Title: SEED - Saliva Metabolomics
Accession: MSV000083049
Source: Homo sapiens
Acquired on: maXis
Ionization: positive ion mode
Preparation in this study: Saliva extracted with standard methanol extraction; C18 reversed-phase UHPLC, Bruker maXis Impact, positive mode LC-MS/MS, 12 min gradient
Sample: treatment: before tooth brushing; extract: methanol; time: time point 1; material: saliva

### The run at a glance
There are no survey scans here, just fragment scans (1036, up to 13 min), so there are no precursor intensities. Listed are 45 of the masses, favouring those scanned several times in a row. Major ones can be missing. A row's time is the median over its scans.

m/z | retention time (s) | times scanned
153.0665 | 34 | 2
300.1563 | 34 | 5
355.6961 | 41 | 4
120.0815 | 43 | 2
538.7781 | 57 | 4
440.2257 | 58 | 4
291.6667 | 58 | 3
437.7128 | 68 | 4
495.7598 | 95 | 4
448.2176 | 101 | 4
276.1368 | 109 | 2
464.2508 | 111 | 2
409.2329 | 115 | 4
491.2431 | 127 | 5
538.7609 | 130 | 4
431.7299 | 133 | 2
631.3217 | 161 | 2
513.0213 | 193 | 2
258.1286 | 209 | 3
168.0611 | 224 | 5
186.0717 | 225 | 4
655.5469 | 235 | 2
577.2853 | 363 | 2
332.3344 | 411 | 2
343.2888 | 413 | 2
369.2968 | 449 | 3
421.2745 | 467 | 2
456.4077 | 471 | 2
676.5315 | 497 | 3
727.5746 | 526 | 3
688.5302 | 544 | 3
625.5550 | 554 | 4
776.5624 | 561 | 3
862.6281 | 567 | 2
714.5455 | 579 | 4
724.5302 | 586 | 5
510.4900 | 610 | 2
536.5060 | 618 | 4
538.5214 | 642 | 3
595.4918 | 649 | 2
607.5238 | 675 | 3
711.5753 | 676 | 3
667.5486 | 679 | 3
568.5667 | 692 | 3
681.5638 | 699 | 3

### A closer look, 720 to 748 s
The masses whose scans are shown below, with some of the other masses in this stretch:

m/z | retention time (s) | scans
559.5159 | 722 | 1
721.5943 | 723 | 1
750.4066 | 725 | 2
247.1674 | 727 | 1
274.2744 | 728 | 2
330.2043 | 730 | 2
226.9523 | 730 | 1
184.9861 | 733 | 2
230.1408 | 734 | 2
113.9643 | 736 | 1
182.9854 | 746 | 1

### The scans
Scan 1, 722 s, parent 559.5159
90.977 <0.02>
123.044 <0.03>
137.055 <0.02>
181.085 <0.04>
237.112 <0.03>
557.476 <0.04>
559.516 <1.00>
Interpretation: Composition C34H68N2NaO2+; not identified further. This ion alone may not settle the call.

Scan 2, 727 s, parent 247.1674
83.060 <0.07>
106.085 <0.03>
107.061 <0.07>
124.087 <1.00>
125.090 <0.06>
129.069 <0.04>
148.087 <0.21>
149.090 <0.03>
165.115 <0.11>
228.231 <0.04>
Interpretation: Best ion formula, uncertain: C12H19N6+.
Peak formulas, by exact mass:
  83.060 C4H7N2+ (loss of C8H12N4)
  107.061 C6H7N2+ (loss of C6H12N4)
  124.087 C6H10N3+ (loss of C6H9N3)
  148.087 C8H10N3+ (loss of C4H9N3)
  165.115 C8H13N4+ (loss of C4H6N2)

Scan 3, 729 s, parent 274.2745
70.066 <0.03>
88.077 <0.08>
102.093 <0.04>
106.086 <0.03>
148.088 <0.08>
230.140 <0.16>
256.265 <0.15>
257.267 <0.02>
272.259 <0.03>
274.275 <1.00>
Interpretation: Likely formula C16H35NO2 ([M+H]+, ion C16H36NO2+).

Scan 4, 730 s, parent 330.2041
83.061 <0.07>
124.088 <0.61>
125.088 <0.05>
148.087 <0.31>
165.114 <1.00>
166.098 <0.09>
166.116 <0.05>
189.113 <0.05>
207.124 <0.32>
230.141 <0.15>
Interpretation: Formula candidates: C15H28N3O5+, score 0.30. Small ions: 83.061 C4H7N2+.

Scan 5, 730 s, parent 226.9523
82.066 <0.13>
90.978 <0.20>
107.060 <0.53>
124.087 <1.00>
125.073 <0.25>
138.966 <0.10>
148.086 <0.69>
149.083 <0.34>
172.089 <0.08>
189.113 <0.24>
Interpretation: Reads as salt cluster ion. This scan alone may not settle the call.

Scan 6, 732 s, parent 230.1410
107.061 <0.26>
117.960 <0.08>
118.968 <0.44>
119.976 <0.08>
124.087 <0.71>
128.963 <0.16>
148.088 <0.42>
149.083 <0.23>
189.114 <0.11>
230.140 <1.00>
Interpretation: Best ion formula, uncertain: C12H16N5+. This scan alone may not settle the call.
Peak formulas, by exact mass:
  107.061 C6H7N2+ (loss of C6H9N3)
  124.087 C6H10N3+ (loss of C6H6N2)
  148.088 C8H10N3+ (loss of C4H6N2)
  149.083 C7H9N4+ (loss of C5H7N)
  189.114 C10H13N4+ (loss of C2H3N)
  230.140 precursor

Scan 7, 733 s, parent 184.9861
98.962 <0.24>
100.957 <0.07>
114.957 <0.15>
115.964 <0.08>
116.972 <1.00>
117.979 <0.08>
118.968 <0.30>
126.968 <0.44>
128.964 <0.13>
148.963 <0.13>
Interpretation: Reads as inorganic or metal-containing ion.

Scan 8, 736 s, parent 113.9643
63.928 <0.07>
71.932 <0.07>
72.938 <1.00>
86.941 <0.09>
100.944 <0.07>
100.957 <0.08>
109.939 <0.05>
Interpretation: Likely iron adduct ion: FeC2H4NO+. This scan alone may not settle the call.

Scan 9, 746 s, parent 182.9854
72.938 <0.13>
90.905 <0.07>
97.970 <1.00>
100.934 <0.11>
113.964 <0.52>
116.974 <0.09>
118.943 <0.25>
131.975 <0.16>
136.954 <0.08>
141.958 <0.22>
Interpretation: Reads as inorganic or metal-containing ion.

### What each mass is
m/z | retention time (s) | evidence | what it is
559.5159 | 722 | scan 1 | probably C34H68N2NaO2+
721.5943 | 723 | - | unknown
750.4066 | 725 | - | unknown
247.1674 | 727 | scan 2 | tentatively C12H19N6+
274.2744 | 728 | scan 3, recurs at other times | probably C16H35NO2 [M+H]+ (perhaps background, or a peak's tail)
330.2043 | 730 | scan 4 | unknown
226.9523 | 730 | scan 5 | probably a salt cluster ion
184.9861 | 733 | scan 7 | probably an inorganic or metal-containing ion
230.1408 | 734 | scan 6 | tentatively C12H16N5+
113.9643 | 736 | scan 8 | probably an iron adduct ion
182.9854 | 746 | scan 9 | probably an inorganic or metal-containing ion